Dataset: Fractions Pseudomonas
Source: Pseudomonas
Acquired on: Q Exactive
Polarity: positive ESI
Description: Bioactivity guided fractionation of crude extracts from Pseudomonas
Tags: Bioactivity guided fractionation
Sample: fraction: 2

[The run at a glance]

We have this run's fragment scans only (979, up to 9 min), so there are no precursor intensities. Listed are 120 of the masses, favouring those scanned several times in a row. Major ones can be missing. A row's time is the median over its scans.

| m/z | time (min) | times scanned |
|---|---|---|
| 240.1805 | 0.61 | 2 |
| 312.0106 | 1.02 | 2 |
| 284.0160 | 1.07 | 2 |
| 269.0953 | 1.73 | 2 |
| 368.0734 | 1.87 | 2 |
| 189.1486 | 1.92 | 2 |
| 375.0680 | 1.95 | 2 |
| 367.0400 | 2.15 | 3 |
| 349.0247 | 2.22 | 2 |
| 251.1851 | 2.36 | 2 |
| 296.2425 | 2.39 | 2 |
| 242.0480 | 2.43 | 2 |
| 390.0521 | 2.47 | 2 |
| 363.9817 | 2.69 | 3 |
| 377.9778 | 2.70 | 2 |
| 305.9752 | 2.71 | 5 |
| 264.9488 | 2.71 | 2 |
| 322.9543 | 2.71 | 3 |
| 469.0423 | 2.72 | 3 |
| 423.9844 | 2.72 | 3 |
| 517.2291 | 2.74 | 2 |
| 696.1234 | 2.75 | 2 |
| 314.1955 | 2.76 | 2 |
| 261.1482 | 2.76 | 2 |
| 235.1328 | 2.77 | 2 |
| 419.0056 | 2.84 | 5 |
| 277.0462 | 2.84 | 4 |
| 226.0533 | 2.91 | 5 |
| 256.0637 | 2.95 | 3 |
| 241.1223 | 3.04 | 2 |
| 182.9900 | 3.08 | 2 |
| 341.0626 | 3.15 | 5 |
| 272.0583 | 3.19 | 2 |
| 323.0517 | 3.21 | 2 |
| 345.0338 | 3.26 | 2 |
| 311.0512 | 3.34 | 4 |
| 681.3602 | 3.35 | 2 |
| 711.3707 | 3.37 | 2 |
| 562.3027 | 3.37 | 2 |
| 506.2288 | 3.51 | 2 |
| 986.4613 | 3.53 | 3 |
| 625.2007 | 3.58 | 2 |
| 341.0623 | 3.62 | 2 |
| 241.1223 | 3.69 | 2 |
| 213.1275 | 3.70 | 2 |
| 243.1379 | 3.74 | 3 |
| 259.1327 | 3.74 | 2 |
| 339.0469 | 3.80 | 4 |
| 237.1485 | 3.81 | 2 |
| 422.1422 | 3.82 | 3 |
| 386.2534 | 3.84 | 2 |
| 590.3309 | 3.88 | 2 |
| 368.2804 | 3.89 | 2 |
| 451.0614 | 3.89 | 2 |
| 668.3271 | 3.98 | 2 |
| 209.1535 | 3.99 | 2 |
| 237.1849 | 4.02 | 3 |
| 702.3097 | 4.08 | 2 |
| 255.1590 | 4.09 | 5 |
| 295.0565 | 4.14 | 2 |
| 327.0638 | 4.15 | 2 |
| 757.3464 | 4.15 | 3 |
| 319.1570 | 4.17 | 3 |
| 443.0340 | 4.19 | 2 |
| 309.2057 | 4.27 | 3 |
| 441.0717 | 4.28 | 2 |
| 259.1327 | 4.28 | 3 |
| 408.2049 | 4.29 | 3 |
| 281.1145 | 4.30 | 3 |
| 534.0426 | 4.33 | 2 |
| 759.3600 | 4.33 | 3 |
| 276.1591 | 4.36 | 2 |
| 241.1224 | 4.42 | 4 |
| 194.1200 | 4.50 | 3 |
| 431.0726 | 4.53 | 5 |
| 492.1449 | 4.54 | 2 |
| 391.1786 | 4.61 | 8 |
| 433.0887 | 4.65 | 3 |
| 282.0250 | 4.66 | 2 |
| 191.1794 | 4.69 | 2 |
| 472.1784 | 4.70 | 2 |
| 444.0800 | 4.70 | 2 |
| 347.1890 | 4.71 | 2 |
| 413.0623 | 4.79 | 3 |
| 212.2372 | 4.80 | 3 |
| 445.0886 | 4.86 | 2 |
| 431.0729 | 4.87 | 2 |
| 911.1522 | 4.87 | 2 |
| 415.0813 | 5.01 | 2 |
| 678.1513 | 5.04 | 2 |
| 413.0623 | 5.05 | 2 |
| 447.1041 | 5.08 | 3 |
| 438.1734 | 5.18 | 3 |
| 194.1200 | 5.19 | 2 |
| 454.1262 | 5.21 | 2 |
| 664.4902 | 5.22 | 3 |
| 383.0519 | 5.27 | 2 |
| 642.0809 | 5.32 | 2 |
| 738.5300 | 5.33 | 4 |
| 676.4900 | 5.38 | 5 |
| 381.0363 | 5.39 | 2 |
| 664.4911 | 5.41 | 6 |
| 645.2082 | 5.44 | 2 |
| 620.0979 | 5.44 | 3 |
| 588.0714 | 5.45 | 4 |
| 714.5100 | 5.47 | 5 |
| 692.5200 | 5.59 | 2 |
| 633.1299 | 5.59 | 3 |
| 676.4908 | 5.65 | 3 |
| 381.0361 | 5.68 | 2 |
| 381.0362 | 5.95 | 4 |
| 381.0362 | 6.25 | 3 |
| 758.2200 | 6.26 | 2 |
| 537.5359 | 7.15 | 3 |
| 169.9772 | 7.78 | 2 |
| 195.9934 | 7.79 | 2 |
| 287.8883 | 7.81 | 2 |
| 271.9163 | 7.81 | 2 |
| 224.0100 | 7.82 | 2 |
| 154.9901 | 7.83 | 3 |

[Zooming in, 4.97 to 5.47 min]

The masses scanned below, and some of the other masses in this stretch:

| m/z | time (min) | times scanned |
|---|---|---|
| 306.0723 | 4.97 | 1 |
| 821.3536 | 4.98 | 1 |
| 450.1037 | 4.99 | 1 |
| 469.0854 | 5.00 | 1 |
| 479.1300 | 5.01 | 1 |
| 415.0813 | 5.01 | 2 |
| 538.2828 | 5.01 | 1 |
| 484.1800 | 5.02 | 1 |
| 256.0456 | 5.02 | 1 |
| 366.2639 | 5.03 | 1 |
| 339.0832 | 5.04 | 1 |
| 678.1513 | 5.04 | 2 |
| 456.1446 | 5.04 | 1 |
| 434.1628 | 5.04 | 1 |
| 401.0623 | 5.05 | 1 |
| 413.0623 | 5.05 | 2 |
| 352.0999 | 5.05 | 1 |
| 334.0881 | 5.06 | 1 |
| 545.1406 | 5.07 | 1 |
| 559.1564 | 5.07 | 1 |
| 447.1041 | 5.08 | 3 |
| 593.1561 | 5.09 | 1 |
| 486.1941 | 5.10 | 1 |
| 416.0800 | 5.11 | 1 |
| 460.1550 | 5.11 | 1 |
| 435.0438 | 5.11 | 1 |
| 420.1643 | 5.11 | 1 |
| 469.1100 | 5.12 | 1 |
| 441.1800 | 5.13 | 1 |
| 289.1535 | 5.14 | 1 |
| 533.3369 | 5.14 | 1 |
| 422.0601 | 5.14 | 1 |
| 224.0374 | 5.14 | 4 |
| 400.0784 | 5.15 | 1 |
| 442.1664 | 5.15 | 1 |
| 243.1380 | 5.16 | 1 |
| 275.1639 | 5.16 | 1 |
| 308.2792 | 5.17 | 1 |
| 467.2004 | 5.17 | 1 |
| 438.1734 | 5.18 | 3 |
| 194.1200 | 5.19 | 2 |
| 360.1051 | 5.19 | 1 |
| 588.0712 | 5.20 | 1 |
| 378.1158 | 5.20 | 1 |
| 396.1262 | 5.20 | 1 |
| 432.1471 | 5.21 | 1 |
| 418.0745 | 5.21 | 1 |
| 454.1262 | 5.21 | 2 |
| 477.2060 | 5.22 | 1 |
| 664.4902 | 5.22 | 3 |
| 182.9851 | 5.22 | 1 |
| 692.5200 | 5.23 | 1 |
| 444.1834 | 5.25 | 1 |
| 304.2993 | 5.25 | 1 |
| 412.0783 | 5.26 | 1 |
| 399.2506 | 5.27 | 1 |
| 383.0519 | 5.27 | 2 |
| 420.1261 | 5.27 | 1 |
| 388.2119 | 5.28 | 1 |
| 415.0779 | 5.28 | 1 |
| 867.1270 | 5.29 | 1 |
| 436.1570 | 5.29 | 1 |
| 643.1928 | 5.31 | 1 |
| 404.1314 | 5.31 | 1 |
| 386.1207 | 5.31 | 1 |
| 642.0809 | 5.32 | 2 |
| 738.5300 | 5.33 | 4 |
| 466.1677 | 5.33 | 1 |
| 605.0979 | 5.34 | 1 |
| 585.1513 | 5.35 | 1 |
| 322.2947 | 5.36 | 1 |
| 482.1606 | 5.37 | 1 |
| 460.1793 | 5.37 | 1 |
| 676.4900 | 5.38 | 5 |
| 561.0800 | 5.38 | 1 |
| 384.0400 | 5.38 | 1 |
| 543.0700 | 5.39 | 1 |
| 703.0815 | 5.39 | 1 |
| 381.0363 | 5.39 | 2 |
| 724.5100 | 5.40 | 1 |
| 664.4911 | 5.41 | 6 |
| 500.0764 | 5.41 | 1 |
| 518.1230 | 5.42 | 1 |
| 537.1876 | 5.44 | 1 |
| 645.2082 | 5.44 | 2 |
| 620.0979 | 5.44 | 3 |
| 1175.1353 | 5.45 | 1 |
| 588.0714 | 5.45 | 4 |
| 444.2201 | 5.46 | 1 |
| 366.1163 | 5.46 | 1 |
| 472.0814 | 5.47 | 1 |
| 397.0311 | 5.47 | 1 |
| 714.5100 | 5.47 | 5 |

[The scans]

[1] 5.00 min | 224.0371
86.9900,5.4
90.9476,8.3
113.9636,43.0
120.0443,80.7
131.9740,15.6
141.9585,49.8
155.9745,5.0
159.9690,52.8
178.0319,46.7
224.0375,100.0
Neutral losses: CH2O2 to 178.0319. Tentatively Dihydroaeruginoic acid, O=C(O)C1CSC(c2ccccc2O)=N1 (C10H9NO3S, [M+H]+). This scan alone may not settle the call. Confidence 0.61.
Ranked candidates for C10H9NO3S [M+H]+: Dihydroaeruginoic acid, O=C(O)C1CSC(c2ccccc2O)=N1, p=61%; O=C(O)C1CSC(c2ccc(O)cc2)=N1, p=3%; O=C(O)C1CN=C(c2cccc(O)c2)S1, p=3%; O=C(O)C1CN=C(c2ccccc2O)S1, p=3%; something else, p=30%

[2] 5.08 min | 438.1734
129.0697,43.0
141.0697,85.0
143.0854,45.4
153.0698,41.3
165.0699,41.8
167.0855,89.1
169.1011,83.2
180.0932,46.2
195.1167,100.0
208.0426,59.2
Fragment formulas: 208.0426 C10H10NO2S+, 195.1167 C15H15+, 169.1011 C13H13+, 167.0855 C13H11+, 143.0854 C11H11+, 141.0697 C11H9+. Composition C25H28NO4S+; not identified further. Confidence 0.96.

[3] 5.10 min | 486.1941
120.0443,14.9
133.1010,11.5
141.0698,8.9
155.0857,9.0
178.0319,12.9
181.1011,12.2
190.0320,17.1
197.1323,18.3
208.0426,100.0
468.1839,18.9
Neutral losses: H2O to 468.1839. Small ions: 155.0857 C12H11+, 141.0698 C11H9+, 133.1010 C10H13+. Ranked ion formulas (unconfirmed): C26H32NO6S+ 0.54; C20H33NNaO11+ 0.45. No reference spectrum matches.

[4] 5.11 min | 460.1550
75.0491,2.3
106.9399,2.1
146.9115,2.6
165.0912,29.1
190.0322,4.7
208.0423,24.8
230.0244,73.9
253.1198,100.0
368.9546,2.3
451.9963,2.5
Composition C25H27NNaO4S+; not identified further. This ion alone may not settle the call. Confidence 0.94.

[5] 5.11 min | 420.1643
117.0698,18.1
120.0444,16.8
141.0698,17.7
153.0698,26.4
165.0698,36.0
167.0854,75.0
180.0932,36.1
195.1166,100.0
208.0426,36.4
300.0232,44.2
Ion formula probably C25H26NO3S+. This ion alone may not settle the call. Confidence 0.64.

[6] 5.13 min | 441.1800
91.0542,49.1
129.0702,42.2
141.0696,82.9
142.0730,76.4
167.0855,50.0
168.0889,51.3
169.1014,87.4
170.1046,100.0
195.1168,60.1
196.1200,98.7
Small ions: 169.1014 C13H13+, 141.0696 C11H9+, 129.0702 C10H9+, 91.0542 C7H7+. Ranked ion formulas (unconfirmed): C19H29N4O6S+ 0.12; C27H25N2O4+ 0.08. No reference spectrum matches.

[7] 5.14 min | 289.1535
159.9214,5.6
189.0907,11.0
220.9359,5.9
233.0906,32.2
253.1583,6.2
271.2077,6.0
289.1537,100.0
Neutral losses: C4H8 to 233.0906. Ion formula probably C12H27NaO4P+. This scan alone may not settle the call.

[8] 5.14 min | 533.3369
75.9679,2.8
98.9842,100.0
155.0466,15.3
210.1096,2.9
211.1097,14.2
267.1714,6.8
Composition C24H55O8P2+; not identified further. Confidence 0.99.

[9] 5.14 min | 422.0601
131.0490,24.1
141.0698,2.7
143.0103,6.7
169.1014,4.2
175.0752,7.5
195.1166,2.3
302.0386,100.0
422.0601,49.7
Ion formula probably C19H17N3NaO3S2+. This ion alone may not settle the call. Confidence 0.72.

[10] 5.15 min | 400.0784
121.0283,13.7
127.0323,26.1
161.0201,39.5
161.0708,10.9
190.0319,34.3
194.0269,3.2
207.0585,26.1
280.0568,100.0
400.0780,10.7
Ion C19H18N3O3S2+, likely [M+H]+ of C19H17N3O3S2; structure open. Confidence 0.73.
Ranked candidates for C19H17N3O3S2 [M+H]+: CN(C)c1ccc(C=C2SC(=S)N(NC(=O)c3ccccc3O)C2=O)cc1, p=42%; something else, p=58%

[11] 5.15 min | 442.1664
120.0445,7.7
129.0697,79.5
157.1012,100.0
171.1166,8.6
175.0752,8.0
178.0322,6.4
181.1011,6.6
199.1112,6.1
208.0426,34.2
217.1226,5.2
Small ions: 171.1166 C13H15+, 157.1012 C12H13+, 129.0697 C10H9+. Ranked ion formulas (unconfirmed): C24H28NO5S+ 0.13. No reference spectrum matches.

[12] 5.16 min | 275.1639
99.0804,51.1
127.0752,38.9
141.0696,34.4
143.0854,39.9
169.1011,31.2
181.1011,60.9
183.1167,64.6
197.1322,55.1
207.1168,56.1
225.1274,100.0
Fragments: 225.1274 C16H17O+, 183.1167 C14H15+. Composition C17H23O3+; not identified further. Confidence 1.00.

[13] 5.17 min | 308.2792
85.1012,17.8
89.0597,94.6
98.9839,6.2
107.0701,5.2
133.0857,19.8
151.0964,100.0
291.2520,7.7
[M+NH4]+ of C16H34O4; a weak lead is 2-[2-(2-decoxyethoxy)ethoxy]ethanol, CCCCCCCCCCOCCOCCOCCO or something close to it. Confidence 0.56.

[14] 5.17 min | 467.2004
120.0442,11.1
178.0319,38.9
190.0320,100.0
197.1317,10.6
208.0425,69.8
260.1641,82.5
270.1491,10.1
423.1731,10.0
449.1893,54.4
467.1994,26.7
Neutral losses: H2O to 449.1893. Assigned product ions: 449.1893 C26H29N2O3S+, 260.1641 C16H22NO2+, 208.0425 C10H10NO2S+, 190.0320 C10H8NOS+, 178.0319 C9H8NOS+, 120.0442 C7H6NO+. Ion C26H31N2O4S+, likely [M+H]+ of C26H30N2O4S; structure open. Confidence 0.75.

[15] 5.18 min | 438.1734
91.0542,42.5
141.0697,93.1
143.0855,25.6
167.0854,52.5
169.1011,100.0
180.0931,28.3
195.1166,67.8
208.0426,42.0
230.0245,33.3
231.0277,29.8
Composition C25H28NO4S+; not identified further. Confidence 0.96.

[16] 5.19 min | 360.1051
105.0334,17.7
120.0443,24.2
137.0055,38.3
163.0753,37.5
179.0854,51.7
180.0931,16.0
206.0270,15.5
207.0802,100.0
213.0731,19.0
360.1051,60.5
Ion formula probably C22H18NO2S+. Confidence 0.51.

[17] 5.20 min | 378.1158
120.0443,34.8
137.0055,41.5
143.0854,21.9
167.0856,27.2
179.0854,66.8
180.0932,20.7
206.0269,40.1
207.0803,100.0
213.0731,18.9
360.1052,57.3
Neutral losses: H2O to 360.1052. Ion C22H20NO3S+, likely [M+H]+ of C22H19NO3S; structure open. Confidence 0.85.

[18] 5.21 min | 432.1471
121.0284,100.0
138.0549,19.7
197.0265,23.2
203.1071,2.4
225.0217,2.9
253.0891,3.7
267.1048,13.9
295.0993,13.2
Ranked ion formulas (unconfirmed): C22H26NO6S+ 0.84. Assuming C22H26NO6S+: assigned ions: 267.1048 C14H19O3S+, 197.0265 C9H9O3S+, 138.0549 C7H8NO2+, 121.0284 C7H5O2+. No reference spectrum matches.

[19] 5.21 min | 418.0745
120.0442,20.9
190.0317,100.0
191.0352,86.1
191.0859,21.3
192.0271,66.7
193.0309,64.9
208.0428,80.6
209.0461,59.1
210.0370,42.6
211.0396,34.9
Ranked ion formulas (unconfirmed): C20H17FNO6S+ 0.10. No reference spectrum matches.

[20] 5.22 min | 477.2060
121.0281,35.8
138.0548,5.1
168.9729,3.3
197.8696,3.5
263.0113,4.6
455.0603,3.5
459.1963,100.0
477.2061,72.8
Neutral losses: H2O to 459.1963. Small ions: 138.0548 C7H8NO2+. Ranked ion formulas (unconfirmed): C24H33N2O6S+ 0.42; C20H33N2O11+ 0.25. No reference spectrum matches.

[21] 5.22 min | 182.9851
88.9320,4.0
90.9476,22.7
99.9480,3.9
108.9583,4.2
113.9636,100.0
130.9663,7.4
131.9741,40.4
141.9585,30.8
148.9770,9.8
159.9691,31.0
Likely inorganic or metal-containing ion. Confidence 0.80.

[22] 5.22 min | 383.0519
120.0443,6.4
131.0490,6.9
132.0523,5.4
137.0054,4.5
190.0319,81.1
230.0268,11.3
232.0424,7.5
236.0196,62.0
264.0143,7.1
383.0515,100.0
Assigned product ions: 236.0196 C11H10NOS2+, 190.0319 C10H8NOS+. Ion C19H15N2O3S2+, likely [M+H]+ of C19H14N2O3S2; structure open. Confidence 0.86.
Ranked candidates for C19H14N2O3S2 [M+H]+: O=C1N=C(c2ccccc2O)SC1Cc1csc(-c2ccccc2O)n1 (in silico), p=8%; O=C1N=C(c2ccc(O)cc2)SC1Cc1csc(-c2ccc(O)cc2)n1 (in silico), p=3%; something else, p=89%

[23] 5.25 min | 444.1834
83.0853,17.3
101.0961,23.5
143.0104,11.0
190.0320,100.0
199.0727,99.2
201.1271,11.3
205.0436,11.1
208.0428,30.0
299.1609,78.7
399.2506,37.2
Small ions: 101.0961 C6H13O+, 83.0853 C6H11+. Ranked ion formulas (unconfirmed): C18H31NNaO10+ 0.18. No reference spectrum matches.

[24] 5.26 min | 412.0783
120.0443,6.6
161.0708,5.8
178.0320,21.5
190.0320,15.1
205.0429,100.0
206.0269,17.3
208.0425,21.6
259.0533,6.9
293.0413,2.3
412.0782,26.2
Ranked ion formulas (unconfirmed): C20H18N3O3S2+ 0.74; C14H19N3NaO8S+ 0.26. Top candidate: [M+H]+ of C20H17N3O3S2. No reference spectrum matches.

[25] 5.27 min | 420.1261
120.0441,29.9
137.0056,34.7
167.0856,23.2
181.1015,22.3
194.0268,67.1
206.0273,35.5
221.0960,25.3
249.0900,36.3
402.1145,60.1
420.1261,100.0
Neutral losses: H2O to 402.1145. Ion formula probably C24H22NO4S+. Confidence 0.61.

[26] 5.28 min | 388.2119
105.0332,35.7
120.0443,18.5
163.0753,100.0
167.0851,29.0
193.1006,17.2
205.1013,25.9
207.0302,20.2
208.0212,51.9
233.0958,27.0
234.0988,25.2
Ion formula probably C22H30NO5+. Confidence 0.81.

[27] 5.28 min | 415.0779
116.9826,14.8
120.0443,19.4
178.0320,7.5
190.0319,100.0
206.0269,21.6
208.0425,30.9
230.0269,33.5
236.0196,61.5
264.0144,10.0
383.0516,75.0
Composition C20H19N2O4S2+; not identified further. Confidence 0.99.

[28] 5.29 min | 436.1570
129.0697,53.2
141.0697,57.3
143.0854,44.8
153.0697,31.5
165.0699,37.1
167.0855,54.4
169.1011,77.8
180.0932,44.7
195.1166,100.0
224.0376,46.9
Ion formula probably C25H26NO4S+. Confidence 0.60.
Ranked candidates for C25H25NO4S [M+H]+: CCc1ccccc1-c1cccc(COc2ccc(C3CC(=O)NS(=O)(=O)C3)cc2)c1, p=14%; Cc1cccc(C)c1-c1cccc(COc2ccc(C3CC(=O)NS(=O)(=O)C3)cc2)c1, p=5%; something else, p=81%

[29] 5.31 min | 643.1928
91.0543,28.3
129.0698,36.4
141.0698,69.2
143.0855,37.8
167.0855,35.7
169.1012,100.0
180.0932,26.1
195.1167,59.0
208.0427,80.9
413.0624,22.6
Small ions: 169.1012 C13H13+, 143.0855 C11H11+, 141.0698 C11H9+, 129.0698 C10H9+, 91.0543 C7H7+. No confident formula. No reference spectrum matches.

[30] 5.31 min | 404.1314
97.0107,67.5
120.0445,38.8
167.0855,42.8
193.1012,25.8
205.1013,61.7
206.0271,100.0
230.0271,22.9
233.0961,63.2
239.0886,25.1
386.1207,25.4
Neutral losses: H2O to 386.1207. Ranked ion formulas (unconfirmed): C24H22NO3S+ 0.88. Assuming C24H22NO3S+: assigned ions: 233.0961 C17H13O+, 206.0271 C10H8NO2S+, 97.0107 C5H5S+. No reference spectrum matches.

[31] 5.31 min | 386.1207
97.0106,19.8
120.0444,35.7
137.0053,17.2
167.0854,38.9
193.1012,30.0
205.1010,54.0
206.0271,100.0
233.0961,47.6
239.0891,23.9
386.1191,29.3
Ranked ion formulas (unconfirmed): C24H20NO2S+ 0.21; C16H24N3O4S2+ 0.12. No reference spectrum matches.

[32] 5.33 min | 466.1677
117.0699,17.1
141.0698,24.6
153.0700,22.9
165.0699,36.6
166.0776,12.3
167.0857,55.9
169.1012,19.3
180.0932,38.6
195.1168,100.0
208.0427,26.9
Ranked ion formulas (unconfirmed): C26H28NO5S+ 0.74. Top candidate: [M+H]+ of C26H27NO5S. Assuming C26H28NO5S+: peaks explained: 195.1168 C15H15+, 167.0857 C13H11+, 165.0699 C13H9+. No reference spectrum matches.

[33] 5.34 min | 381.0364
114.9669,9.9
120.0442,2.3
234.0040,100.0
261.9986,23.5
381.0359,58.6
Assigned ions: 261.9986 C12H8NO2S2+, 234.0040 C11H8NOS2+. Ion formula probably C19H13N2O3S2+. Confidence 0.67.

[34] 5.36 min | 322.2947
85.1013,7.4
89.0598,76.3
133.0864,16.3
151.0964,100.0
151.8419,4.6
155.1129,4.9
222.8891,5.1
Fragments: 151.0964 C6H15O4+, 85.1013 C6H13+. [M+NH4]+ of C17H36O4; a weak lead is 2-[2-(2-undecoxyethoxy)ethoxy]ethanol, CCCCCCCCCCCOCCOCCOCCO or something close to it. Confidence 0.68.

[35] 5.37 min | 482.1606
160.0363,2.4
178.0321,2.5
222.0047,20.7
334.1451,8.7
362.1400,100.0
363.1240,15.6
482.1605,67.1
Ranked ion formulas (unconfirmed): C24H29NNaO6S+ 0.36. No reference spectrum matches.

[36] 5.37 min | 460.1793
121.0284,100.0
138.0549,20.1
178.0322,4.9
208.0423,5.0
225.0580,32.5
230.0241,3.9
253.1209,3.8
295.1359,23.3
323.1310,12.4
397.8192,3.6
Small ions: 138.0549 C7H8NO2+. Ranked ion formulas (unconfirmed): C24H30NO6S+ 0.43. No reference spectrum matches.

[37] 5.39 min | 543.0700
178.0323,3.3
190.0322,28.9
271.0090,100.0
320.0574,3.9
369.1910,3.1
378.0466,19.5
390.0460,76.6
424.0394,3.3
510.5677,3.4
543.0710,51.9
Ranked ion formulas (unconfirmed): C18H20N2NaO16+ 0.08. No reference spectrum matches.

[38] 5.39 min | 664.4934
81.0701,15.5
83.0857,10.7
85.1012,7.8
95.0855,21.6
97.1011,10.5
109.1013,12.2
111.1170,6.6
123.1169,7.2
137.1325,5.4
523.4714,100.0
Assigned product ions: 523.4714 C33H63O4+, 109.1013 C8H13+, 95.0855 C7H11+, 81.0701 C6H9+. Level 3: PE 30:0 | C35H70NO8P | [M+H]+.

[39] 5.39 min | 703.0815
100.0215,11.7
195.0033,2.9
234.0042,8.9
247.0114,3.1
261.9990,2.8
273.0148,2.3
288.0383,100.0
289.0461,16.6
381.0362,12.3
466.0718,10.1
Formula C19H30N2O22S2 ([M+H]+), rings plus double bonds: 6. No structure assigned.

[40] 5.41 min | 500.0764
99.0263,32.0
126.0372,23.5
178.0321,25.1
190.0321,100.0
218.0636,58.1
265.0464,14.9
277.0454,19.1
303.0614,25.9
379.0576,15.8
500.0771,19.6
Peaks explained: 303.0614 C15H15N2OS2+, 218.0636 C12H12NOS+, 190.0321 C10H8NOS+, 99.0263 C5H7S+. Ion C23H22N3O4S3+, likely [M+H]+ of C23H21N3O4S3; structure open. Confidence 0.85.

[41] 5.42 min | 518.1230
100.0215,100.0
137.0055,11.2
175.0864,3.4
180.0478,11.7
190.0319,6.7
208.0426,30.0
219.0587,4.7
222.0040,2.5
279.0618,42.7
Ranked ion formulas (unconfirmed): C23H24N3O9S+ 0.26. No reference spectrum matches.

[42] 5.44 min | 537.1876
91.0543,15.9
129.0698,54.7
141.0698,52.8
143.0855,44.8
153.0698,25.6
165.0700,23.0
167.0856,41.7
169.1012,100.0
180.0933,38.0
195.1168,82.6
Small ions: 169.1012 C13H13+, 143.0855 C11H11+, 141.0698 C11H9+, 129.0698 C10H9+, 91.0543 C7H7+. No confident formula. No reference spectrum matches. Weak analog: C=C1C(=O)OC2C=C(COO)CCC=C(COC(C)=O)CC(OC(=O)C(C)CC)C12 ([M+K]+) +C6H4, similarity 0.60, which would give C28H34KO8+.

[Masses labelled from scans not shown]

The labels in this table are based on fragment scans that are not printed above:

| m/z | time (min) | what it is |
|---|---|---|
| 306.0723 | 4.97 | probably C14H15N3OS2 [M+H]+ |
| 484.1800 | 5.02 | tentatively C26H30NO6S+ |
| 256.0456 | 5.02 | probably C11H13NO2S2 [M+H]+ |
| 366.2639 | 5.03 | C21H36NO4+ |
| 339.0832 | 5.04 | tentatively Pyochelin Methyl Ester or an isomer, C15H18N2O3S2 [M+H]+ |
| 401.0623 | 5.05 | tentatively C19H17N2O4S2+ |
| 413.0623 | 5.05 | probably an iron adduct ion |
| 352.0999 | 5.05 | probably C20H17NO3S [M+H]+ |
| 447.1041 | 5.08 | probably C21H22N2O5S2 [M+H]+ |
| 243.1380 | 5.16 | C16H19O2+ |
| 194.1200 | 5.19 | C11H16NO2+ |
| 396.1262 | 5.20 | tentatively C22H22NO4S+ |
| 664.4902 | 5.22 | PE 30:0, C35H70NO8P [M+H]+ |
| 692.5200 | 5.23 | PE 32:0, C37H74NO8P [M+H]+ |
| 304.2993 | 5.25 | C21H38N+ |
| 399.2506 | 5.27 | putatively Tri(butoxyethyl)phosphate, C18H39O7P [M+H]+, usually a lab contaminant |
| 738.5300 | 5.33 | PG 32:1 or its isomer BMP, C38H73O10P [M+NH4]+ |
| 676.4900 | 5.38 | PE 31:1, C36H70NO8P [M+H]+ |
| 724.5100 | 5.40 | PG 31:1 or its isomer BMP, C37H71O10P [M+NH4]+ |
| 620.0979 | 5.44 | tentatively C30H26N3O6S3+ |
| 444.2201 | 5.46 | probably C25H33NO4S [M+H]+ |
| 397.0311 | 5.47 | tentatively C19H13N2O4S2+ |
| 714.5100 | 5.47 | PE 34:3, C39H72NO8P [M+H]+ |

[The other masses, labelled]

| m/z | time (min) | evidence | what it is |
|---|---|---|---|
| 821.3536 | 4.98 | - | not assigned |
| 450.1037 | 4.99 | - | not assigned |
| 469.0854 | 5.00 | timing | probably [M+Na]+ of the molecule that gives 447.1041 (C21H22N2O5S2) |
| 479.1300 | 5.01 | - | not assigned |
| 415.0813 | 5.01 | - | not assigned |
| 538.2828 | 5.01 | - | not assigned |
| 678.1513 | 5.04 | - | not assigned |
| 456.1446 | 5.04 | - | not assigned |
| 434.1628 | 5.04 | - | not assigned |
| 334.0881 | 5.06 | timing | probably [M+H-H2O]+ of the molecule that gives 352.0999 (C20H17NO3S) |
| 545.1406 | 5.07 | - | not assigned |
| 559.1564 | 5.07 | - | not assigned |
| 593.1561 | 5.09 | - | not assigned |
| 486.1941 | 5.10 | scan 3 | not assigned |
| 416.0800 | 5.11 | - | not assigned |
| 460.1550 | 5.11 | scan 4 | probably C25H27NNaO4S+ |
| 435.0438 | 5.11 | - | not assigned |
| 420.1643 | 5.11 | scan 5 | tentatively C25H26NO3S+ |
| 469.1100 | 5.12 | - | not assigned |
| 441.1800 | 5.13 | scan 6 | not assigned |
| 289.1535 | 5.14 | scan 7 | tentatively C12H27NaO4P+ |
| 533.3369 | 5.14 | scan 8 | C24H55O8P2+ |
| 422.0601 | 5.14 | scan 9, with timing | probably [M+Na]+ of the molecule that gives 400.0784 (C19H17N3O3S2) |
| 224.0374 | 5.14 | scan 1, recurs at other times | tentatively Dihydroaeruginoic acid, C10H9NO3S [M+H]+ (perhaps background, or a peak's tail) |
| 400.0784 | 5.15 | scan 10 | probably C19H17N3O3S2 [M+H]+ |
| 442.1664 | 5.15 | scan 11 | not assigned |
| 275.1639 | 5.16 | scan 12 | C17H23O3+ |
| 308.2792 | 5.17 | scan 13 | tentatively 2-[2-(2-decoxyethoxy)ethoxy]ethanol or an isomer, C16H34O4 [M+NH4]+, usually a lab contaminant |
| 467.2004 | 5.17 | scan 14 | probably C26H30N2O4S [M+H]+ |
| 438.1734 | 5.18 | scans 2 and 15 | C25H28NO4S+ |
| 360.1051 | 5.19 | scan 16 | tentatively C22H18NO2S+ |
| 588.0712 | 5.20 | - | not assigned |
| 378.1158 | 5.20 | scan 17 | probably C22H19NO3S [M+H]+ |
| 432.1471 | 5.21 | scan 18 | not assigned |
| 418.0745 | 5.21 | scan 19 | not assigned |
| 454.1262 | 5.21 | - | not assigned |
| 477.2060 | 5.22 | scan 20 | not assigned |
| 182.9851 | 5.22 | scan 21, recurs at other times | probably an inorganic or metal-containing ion (perhaps background, or a peak's tail) |
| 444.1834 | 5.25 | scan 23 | not assigned |
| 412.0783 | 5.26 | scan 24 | not assigned |
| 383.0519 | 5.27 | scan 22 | probably C19H14N2O3S2 [M+H]+ |
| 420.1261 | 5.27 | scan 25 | tentatively C24H22NO4S+ |
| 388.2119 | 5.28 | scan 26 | tentatively C22H30NO5+ |
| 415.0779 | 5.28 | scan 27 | C20H19N2O4S2+ |
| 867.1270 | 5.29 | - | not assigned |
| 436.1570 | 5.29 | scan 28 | tentatively C25H26NO4S+ |
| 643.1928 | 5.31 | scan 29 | not assigned |
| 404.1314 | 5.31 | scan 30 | not assigned |
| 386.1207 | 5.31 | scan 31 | not assigned |
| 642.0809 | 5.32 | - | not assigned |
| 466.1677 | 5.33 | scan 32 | not assigned |
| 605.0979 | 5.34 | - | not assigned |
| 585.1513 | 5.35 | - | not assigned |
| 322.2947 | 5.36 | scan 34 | tentatively 2-[2-(2-undecoxyethoxy)ethoxy]ethanol or an isomer, C17H36O4 [M+NH4]+, usually a lab contaminant |
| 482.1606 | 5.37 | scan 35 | not assigned |
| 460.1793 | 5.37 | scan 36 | not assigned |
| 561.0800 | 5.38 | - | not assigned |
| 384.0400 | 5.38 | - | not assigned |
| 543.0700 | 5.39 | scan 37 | not assigned |
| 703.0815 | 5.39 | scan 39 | probably C19H30N2O22S2 [M+H]+ |
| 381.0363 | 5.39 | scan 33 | tentatively C19H13N2O3S2+ |
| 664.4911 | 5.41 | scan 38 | PE 30:0, C35H70NO8P [M+H]+ |
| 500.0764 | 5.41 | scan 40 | probably C23H21N3O4S3 [M+H]+ |
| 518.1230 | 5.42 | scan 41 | not assigned |
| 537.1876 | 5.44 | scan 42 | not assigned |
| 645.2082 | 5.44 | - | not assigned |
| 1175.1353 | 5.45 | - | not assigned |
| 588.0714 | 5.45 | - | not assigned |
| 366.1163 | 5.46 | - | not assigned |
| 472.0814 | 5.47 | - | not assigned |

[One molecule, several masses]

- At 5.05 min, 2 masses probably come from one molecule, C20H17NO3S: 352.0999 [M+H]+ and 334.0881 [M+H-H2O]+.
- At 5.08 min, 2 masses probably come from one molecule, C21H22N2O5S2: 447.1041 [M+H]+ and 469.0854 [M+Na]+.
- At 5.15 min, 2 masses probably come from one molecule, C19H17N3O3S2: 400.0784 [M+H]+ and 422.0601 [M+Na]+.